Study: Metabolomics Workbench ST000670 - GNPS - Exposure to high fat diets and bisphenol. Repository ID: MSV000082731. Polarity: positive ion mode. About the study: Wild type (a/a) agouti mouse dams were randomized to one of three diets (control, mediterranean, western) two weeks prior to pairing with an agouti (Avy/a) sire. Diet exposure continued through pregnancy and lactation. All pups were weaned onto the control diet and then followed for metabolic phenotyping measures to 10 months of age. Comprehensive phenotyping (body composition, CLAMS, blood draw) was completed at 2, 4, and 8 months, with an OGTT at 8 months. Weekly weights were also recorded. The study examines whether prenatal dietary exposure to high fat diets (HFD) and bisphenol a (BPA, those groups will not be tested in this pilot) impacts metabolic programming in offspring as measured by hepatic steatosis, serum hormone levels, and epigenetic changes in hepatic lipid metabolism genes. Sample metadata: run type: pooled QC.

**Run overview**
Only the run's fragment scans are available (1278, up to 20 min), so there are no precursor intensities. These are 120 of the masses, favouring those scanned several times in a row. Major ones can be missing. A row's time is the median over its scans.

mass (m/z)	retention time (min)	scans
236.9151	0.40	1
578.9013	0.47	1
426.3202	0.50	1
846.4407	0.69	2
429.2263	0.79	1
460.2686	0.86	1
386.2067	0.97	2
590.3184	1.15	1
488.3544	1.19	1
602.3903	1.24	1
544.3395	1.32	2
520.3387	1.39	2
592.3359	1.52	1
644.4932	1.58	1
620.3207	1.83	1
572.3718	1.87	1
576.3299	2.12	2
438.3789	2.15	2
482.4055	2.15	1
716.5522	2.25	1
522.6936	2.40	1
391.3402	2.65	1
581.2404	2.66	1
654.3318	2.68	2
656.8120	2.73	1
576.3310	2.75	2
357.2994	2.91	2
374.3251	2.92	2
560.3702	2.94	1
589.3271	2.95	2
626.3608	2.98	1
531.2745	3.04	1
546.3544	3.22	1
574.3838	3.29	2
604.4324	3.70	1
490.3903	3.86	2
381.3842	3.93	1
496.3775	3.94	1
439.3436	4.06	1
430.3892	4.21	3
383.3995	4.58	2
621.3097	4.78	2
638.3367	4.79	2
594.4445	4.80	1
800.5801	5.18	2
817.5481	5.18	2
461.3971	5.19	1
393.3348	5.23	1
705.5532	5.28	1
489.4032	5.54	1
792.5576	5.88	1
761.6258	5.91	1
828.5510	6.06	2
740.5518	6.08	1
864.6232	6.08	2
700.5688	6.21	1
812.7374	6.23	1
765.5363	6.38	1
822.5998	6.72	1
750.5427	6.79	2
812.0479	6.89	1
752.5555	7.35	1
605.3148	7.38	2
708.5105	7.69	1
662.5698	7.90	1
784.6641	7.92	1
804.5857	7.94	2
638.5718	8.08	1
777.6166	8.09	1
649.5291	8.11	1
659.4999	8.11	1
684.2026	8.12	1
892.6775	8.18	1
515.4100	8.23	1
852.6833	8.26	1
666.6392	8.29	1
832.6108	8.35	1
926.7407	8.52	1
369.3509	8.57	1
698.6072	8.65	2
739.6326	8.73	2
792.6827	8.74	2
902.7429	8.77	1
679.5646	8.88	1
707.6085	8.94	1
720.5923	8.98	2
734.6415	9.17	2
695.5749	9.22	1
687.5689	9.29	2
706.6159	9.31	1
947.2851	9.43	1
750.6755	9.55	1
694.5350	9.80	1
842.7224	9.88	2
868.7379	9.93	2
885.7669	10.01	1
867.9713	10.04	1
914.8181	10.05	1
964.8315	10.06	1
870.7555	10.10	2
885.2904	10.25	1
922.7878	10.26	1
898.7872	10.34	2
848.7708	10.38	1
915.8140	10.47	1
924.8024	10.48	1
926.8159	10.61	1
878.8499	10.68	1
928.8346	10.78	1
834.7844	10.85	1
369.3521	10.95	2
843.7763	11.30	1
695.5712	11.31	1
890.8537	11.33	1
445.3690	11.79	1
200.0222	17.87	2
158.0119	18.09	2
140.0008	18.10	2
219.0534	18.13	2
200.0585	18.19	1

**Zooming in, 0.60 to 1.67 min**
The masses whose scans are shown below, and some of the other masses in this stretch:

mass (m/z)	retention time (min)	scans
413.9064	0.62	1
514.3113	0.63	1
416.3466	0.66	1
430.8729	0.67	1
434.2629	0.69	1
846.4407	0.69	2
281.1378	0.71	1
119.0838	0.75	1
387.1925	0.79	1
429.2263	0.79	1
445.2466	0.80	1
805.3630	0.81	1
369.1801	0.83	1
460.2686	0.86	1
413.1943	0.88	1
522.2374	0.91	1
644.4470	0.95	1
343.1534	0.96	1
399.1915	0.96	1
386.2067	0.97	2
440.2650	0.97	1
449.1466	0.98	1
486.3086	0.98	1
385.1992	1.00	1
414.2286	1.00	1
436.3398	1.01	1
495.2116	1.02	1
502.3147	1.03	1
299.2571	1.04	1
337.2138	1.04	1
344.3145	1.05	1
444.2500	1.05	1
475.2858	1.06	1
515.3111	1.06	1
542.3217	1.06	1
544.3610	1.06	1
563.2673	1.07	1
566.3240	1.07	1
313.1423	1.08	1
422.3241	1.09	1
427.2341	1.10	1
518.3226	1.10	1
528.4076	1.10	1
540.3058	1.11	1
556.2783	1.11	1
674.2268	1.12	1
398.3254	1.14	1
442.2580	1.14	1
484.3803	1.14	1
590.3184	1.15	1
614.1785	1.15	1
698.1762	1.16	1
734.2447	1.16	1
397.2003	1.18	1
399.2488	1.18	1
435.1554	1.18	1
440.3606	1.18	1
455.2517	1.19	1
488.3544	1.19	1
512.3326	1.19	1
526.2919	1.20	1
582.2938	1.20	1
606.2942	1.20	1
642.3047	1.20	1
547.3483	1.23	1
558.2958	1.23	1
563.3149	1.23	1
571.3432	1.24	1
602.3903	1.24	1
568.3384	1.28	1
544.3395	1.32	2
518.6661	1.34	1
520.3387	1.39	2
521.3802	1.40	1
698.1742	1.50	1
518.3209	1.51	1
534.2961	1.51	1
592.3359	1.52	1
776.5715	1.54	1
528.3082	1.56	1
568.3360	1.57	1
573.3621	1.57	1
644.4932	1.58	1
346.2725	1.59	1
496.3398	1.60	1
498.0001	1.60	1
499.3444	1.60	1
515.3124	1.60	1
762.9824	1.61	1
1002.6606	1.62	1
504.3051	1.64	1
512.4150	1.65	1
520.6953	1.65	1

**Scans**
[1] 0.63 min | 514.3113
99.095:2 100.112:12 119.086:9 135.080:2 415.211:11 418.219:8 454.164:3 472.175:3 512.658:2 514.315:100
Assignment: Low-mass fragments fit 119.086 C9H11+, 100.112 C6H14N+.

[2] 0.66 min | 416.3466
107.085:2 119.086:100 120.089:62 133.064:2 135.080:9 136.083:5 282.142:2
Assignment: Candidate ion formulas, none certain: C22H46N3O4+ 0.38. Low-mass fragments fit 119.086 C9H11+.

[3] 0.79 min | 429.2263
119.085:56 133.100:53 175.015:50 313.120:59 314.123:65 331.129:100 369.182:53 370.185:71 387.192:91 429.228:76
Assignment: Tentative composition C25H33O6+. A better scan would help confirm this. Much of the strong signal is not assigned to this ion.

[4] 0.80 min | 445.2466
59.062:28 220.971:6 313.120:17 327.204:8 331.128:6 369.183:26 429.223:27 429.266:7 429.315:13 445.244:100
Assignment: Unassigned.

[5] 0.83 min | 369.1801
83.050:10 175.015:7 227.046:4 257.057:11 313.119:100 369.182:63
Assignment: Tentative composition C21H25N2O4+. Estimated probability 0.73.
Assigned peaks:
- 83.050 C5H7O+
- 227.046 C12H7N2O3+
- 257.057 C13H9N2O4+
- 313.119 C17H17N2O4+ (C4H8 lost)
- 369.182 precursor

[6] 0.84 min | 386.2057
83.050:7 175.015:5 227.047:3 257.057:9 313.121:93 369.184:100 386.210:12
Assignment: Tentative composition C19H33NO5P+. Estimated probability 0.57.
Assigned peaks:
- 83.050 C5H7O+
- 175.015 C6H8O4P+
- 257.057 C11H14O5P+
- 313.121 C15H22O5P+ (C4H11N lost)
- 369.184 C19H30O5P+ (NH3 lost)
- 386.210 precursor

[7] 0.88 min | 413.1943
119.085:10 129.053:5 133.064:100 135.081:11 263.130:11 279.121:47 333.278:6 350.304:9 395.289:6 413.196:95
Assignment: Likely formula C24H28O6 ([M+H]+, ion C24H29O6+). Estimated probability 0.86.
Assigned peaks:
- 119.085 C9H11+
- 129.053 C6H9O3+
- 133.064 C9H9O+
- 135.081 C9H11O+
- 263.130 C15H19O4+
- 279.121 C15H19O5+
- 413.196 precursor

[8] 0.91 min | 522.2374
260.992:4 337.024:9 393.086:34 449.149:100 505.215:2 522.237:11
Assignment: Candidate ion formulas, none certain: C23H40NO10S+ 0.21.

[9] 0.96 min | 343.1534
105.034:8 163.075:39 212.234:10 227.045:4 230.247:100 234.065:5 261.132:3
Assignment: Likely formula C20H22O5 ([M+H]+, ion C20H23O5+).

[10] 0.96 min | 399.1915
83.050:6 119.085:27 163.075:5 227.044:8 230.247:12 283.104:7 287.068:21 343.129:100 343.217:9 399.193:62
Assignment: Candidate ion formulas, none certain: C22H27N2O5+ 0.27. Neutral losses: C4H8 to 343.129.

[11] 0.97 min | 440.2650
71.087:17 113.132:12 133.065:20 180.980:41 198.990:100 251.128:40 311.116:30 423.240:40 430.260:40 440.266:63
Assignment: [M+NH4]+ of C20H38O7S, probably Docusate, CCCCC(CC)COC(=O)CC(C(=O)OCC(CC)CCCC)S(=O)(=O)O. Estimated probability 0.72.
Assigned peaks:
- 71.087 C5H11+
- 113.132 C8H17+ (piece *CC(CC)CCCC)
- 133.065 C9H9O+
- 180.980 C4H5O6S+
- 198.990 C4H7O7S+
- 311.116 C12H23O7S+
- 423.240 C20H39O7S+ (NH3 lost)
- 440.266 precursor
Possible structures for C20H38O7S [M+NH4]+ (probability):
- 0.72 Docusate, CCCCC(CC)COC(=O)CC(C(=O)OCC(CC)CCCC)S(=O)(=O)O
- 0.04 1,4-dioctoxy-1,4-dioxobutane-2-sulfonic acid, CCCCCCCCOC(=O)CC(C(=O)OCCCCCCCC)S(=O)(=O)O
- 0.24 other

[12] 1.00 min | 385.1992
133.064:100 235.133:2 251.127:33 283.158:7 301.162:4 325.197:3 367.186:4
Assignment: Likely formula C23H28O5 ([M+H]+, ion C23H29O5+). Estimated probability 0.84.
Assigned peaks:
- 133.064 C9H9O+
- 251.127 C14H19O4+

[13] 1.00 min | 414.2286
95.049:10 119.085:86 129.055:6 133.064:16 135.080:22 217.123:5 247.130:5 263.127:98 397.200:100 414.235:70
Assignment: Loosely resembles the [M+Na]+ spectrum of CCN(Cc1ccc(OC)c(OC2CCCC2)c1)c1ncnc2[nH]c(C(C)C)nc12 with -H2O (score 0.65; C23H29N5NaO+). Candidate ion formulas, none certain: C24H32NO5+ 0.80; C19H37NNaO5S+ 0.12. Top candidate: [M+NH4]+ of C24H28O5. Assuming C24H32NO5+: peaks explained: 397.200 C24H29O5+, 263.127 C15H19O4+, 217.123 C14H17O2+, 135.080 C9H11O+, 133.064 C9H9O+, 129.055 C6H9O3+, 119.085 C9H11+, 95.049 C6H7O+. Neutral losses: NH3 to 397.200.

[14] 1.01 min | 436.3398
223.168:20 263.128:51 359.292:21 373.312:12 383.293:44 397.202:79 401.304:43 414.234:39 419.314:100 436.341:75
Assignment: Composition C26H46NO4+; not identified further. A better scan would help confirm this. Estimated probability 0.93.
Assigned peaks:
- 223.168 C14H23O2+
- 359.292 C24H39O2+ (C2H7NO2 lost)
- 373.312 C25H41O2+ (CH5NO2 lost)
- 383.293 C26H39O2+ (2 H2O + NH3 lost)
- 401.304 C26H41O3+ (H2O + NH3 lost)
- 419.314 C26H43O4+ (NH3 lost)
- 436.341 precursor

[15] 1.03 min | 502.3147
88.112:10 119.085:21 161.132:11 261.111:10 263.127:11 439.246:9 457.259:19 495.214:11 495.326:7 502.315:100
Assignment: Candidate ion formulas, none certain: C29H44NO6+ 0.83. Top candidate: [M+H]+ of C29H43NO6. Assuming C29H44NO6+: assigned ions: 457.259 C27H37O6+, 439.246 C27H35O5+, 263.127 C15H19O4+, 261.111 C15H17O4+, 161.132 C12H17+, 119.085 C9H11+, 88.112 C5H14N+. Neutral losses: C2H7N to 457.259.

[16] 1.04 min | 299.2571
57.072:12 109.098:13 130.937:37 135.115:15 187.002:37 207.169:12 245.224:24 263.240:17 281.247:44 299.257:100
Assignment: Composition C18H35O3+; not identified further. A better scan would help confirm this.

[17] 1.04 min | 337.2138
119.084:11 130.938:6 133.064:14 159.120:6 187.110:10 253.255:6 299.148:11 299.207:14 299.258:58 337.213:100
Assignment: Tentative composition C18H34KO3+. This ion alone may not settle the call.

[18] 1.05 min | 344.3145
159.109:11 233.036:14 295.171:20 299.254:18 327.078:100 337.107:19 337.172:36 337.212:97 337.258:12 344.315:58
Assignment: Tentative composition C20H42NO3+. A better scan would help confirm this. Much of the strong signal is not assigned to this ion.

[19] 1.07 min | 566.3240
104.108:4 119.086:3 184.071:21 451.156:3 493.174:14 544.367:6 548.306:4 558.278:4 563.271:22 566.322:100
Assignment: Composition C28H50NNaO7P+; not identified further. A better scan would help confirm this.

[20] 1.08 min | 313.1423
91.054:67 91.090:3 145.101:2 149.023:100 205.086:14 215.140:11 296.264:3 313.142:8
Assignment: Likely Benzyl butyl phthalate, CCCCOC(=O)c1ccccc1C(=O)OCc1ccccc1 or a close isomer (C19H20O4, [M+H]+). Estimated probability 0.81. Likely class: Benzene and substituted derivatives.
Assigned peaks:
- 91.054 C7H7+
- 149.023 C8H5O3+
- 205.086 C12H13O3+
- 313.142 precursor
Possible structures for C19H20O4 [M+H]+ (probability):
- 0.45 Benzyl butyl phthalate, CCCCOC(=O)c1ccccc1C(=O)OCc1ccccc1
- 0.55 other

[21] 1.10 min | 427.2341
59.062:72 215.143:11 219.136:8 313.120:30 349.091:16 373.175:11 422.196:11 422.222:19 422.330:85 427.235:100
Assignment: No annotation.

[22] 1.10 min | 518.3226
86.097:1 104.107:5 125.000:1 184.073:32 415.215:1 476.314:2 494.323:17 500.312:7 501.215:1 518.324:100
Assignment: Lipid: LPC 18:3 (C26H48NO7P, [M+H]+). The chain is known only by its carbons and double bonds.
Assigned peaks:
- 104.107 C5H14NO+
- 125.000 C2H6O4P+
- 184.073 C5H15NO4P+
- 476.314 C24H47NO6P+ (C2H2O lost)
- 500.312 C26H47NO6P+ (H2O lost)
- 518.324 precursor

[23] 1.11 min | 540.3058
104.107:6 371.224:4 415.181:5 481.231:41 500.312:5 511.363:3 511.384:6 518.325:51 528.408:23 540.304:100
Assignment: Comes out with scan 22, and the two masses fit one molecule, C26H48NO7P, as [M+H]+ there and [M+Na]+ here. That would make the ion C26H48NNaO7P+.

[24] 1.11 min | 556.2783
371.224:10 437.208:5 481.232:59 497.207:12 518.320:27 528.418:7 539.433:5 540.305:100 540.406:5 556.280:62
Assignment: Elutes with scan 22, and the two masses fit one molecule, C26H48NO7P, as [M+H]+ there and [M+K]+ here. The ion is then C26H48KNO7P+.

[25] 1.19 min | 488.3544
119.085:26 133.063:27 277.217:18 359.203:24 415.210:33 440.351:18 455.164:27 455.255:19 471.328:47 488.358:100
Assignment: Neutral losses: NH3 to 471.328, CH4S to 440.351.

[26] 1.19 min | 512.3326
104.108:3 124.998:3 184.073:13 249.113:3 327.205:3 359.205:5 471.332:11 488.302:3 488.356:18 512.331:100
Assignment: Tentative composition C24H51NO8P+. A better scan would help confirm this. Estimated probability 0.84.
Assigned peaks:
- 104.108 C5H14NO+
- 184.073 C5H15NO4P+
- 249.113 C14H17O4+
- 512.331 precursor

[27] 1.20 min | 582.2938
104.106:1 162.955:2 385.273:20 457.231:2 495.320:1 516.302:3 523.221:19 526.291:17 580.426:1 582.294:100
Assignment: Likely the lipid LPC 20:4 (C28H50NO7P, [M+K]+). This ion alone may not settle the call. Estimated probability 0.86.
Assigned peaks:
- 104.106 C5H14NO+
- 162.955 C2H5KO4P+
- 457.231 C25H39KO3P+
- 495.320 C28H48O5P+ (H2KNO2 lost)
- 523.221 C25H41KO7P+ (C3H9N lost)
- 582.294 precursor

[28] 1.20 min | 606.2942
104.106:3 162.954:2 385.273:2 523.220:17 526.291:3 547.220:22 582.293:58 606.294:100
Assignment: Composition C30H50KNO7P+; not identified further. This ion alone may not settle the call.

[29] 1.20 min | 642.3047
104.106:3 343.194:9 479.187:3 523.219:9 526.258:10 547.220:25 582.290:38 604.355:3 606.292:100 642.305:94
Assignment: Tentative composition C38H44NO8+. This ion alone may not settle the call.

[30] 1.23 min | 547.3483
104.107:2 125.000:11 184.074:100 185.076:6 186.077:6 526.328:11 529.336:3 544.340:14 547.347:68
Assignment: Tentatively the lipid LPC 19:4 (C27H48NO7P, [M+NH4]+). Estimated probability 0.53.
Assigned peaks:
- 125.000 C2H6O4P+
- 547.347 precursor

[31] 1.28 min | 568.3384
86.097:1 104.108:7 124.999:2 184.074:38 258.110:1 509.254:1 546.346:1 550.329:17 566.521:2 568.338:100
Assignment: Lipid: LPC 22:6 (C30H50NO7P, [M+H]+).
Assigned peaks:
- 104.108 C5H14NO+
- 124.999 C2H6O4P+
- 184.074 C5H15NO4P+
- 550.329 C30H49NO6P+ (H2O lost)
- 568.338 precursor

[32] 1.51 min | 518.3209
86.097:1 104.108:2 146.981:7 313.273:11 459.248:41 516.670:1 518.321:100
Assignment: Tentatively the lipid LPC 16:0 (C24H50NO7P, [M+Na]+). Estimated probability 0.63.
Assigned peaks:
- 146.981 C2H5NaO4P+
- 313.273 C19H37O3+
- 459.248 C21H41NaO7P+ (C3H9N lost)
- 518.321 precursor

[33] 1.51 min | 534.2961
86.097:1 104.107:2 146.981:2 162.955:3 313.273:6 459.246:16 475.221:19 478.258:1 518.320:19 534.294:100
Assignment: Elutes with scan 32, and together they fit one molecule, C24H50NO7P, as [M+Na]+ there and [M+K]+ here. The ion is then C24H50KNO7P+.

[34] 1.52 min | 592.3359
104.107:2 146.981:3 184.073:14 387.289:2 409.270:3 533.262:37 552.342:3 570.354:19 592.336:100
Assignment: Tentatively the lipid LPC 22:5 (C30H52NO7P, [M+Na]+). Estimated probability 0.66.
Assigned peaks:
- 104.107 C5H14NO+
- 146.981 C2H5NaO4P+
- 533.262 C27H43NaO7P+ (C3H9N lost)
- 592.336 precursor

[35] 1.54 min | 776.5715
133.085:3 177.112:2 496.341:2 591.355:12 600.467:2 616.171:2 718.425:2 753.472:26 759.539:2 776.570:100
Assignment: Tentative composition C38H82NO14+. The call may need more than this one scan.

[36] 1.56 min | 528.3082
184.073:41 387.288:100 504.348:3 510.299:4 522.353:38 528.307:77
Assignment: Tentative composition C27H47NO7P+. Estimated probability 0.76. Likely class: Glycerophospholipids.
Assigned peaks:
- 184.073 C5H15NO4P+
- 387.288 C25H39O3+
- 510.299 C27H45NO6P+ (H2O lost)
- 528.307 precursor

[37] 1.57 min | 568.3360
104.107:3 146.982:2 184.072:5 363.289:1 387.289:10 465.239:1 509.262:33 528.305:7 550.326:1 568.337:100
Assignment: Likely the lipid LPC 22:6 (C30H50NO7P, [M+H]+). A better scan would help confirm this. Estimated probability 0.75.
Assigned peaks:
- 104.107 C5H14NO+
- 184.072 C5H15NO4P+
- 387.289 C25H39O3+
- 509.262 C27H42O7P+ (C3H9N lost)
- 528.305 C27H47NO7P+ (C3H4 lost)
- 568.337 precursor

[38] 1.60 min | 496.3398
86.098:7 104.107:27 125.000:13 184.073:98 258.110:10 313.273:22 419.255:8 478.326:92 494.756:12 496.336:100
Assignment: Lipid: LPC 16:0 (C24H50NO7P, [M+H]+).
Assigned peaks:
- 86.098 C5H12N+
- 104.107 C5H14NO+
- 125.000 C2H6O4P+
- 184.073 C5H15NO4P+
- 258.110 C8H21NO6P+
- 313.273 C19H37O3+
- 419.255 C21H40O6P+
- 478.326 C24H49NO6P+ (H2O lost)
- 496.336 precursor

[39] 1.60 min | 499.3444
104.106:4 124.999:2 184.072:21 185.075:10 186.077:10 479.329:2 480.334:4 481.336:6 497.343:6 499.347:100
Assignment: Neutral losses: H2O to 481.336. Low-mass fragments fit 104.106 C5H14NO+.

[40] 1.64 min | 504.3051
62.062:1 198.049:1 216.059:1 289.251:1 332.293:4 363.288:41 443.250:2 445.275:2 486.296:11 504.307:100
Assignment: Likely the lipid LPE 20:3 (C25H46NO7P, [M+H]+). Estimated probability 0.84.
Assigned peaks:
- 332.293 C22H38NO+
- 363.288 C23H39O3+
- 486.296 C25H45NO6P+ (H2O lost)
- 504.307 precursor

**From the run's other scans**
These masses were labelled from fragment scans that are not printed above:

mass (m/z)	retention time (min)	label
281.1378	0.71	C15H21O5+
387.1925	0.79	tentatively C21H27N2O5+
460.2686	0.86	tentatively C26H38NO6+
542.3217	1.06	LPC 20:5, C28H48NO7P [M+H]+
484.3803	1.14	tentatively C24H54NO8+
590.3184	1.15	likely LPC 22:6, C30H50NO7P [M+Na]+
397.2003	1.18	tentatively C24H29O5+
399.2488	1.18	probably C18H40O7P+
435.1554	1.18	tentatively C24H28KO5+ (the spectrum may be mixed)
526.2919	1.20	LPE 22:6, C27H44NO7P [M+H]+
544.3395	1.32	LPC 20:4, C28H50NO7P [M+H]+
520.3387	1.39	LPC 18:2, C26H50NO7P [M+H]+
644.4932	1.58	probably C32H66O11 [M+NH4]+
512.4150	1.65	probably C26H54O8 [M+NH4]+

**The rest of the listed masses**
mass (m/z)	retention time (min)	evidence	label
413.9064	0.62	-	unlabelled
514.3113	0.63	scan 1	unlabelled
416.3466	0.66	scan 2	unlabelled
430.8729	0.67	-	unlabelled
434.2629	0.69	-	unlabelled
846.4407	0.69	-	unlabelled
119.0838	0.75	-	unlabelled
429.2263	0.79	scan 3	tentatively C25H33O6+ (the spectrum may be mixed)
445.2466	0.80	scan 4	unlabelled
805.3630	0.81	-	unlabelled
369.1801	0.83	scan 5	tentatively C21H25N2O4+
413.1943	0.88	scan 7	probably C24H28O6 [M+H]+
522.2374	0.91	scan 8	unlabelled
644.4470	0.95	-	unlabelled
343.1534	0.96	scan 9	probably C20H22O5 [M+H]+
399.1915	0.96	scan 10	unlabelled
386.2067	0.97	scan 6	tentatively C19H33NO5P+
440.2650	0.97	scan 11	likely Docusate, C20H38O7S [M+NH4]+, usually a lab contaminant
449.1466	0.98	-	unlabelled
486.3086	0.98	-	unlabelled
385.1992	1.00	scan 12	probably C23H28O5 [M+H]+
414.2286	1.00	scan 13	unlabelled
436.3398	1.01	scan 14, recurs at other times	probably C26H46NO4+ (perhaps background, or a peak's tail)
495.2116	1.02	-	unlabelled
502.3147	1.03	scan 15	unlabelled
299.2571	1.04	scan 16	probably C18H35O3+
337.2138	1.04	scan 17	tentatively C18H34KO3+
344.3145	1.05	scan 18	tentatively C20H42NO3+ (the spectrum may be mixed)
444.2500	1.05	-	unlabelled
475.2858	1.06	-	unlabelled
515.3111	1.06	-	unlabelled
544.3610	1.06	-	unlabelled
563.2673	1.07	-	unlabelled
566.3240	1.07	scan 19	probably C28H50NNaO7P+
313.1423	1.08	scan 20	likely Benzyl butyl phthalate or an isomer, C19H20O4 [M+H]+, usually a lab contaminant
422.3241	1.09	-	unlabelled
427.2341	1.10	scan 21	unlabelled
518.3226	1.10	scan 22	LPC 18:3, C26H48NO7P [M+H]+
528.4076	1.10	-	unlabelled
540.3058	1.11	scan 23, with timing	probably [M+Na]+ of the molecule that gives 518.3226 (LPC 18:3)
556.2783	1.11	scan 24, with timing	probably [M+K]+ of the molecule that gives 518.3226 (LPC 18:3)
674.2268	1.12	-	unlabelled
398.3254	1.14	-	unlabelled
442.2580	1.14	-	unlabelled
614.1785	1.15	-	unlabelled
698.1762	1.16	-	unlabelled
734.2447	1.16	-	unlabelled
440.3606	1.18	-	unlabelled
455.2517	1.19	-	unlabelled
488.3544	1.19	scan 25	unlabelled
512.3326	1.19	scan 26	tentatively C24H51NO8P+
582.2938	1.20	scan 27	likely LPC 20:4, C28H50NO7P [M+K]+
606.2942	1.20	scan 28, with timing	probably [M+K]+ of the molecule that gives 568.3384 (LPC 22:6)
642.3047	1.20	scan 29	tentatively C38H44NO8+
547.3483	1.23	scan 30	tentatively LPC 19:4, C27H48NO7P [M+NH4]+
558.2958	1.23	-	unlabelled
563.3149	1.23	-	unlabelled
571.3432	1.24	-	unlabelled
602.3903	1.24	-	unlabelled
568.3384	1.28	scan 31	LPC 22:6, C30H50NO7P [M+H]+
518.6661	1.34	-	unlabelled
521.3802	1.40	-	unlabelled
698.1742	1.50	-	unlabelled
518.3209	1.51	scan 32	tentatively LPC 16:0, C24H50NO7P [M+Na]+
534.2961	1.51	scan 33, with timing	probably [M+K]+ of the molecule that gives 496.3398 (LPC 16:0)
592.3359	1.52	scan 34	tentatively LPC 22:5, C30H52NO7P [M+Na]+
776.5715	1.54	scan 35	tentatively C38H82NO14+
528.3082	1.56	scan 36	tentatively C27H47NO7P+
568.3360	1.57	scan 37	likely LPC 22:6, C30H50NO7P [M+H]+
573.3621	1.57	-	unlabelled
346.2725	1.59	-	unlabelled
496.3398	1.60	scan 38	LPC 16:0, C24H50NO7P [M+H]+
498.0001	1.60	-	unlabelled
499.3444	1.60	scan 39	unlabelled
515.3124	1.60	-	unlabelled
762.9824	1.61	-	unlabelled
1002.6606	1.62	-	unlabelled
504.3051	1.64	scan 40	likely LPE 20:3, C25H46NO7P [M+H]+
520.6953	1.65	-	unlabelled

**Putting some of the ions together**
- At 1.10 min, 3 masses probably come from one molecule, LPC 18:3 (C26H48NO7P): 518.3226 [M+H]+, 540.3058 [M+Na]+ and 556.2783 [M+K]+.
- At 1.28 min, 2 masses probably come from one molecule, LPC 22:6 (C30H50NO7P): 568.3384 [M+H]+ and 606.2942 [M+K]+.
- At 1.60 min, 2 masses probably come from one molecule, LPC 16:0 (C24H50NO7P): 496.3398 [M+H]+ and 534.2961 [M+K]+.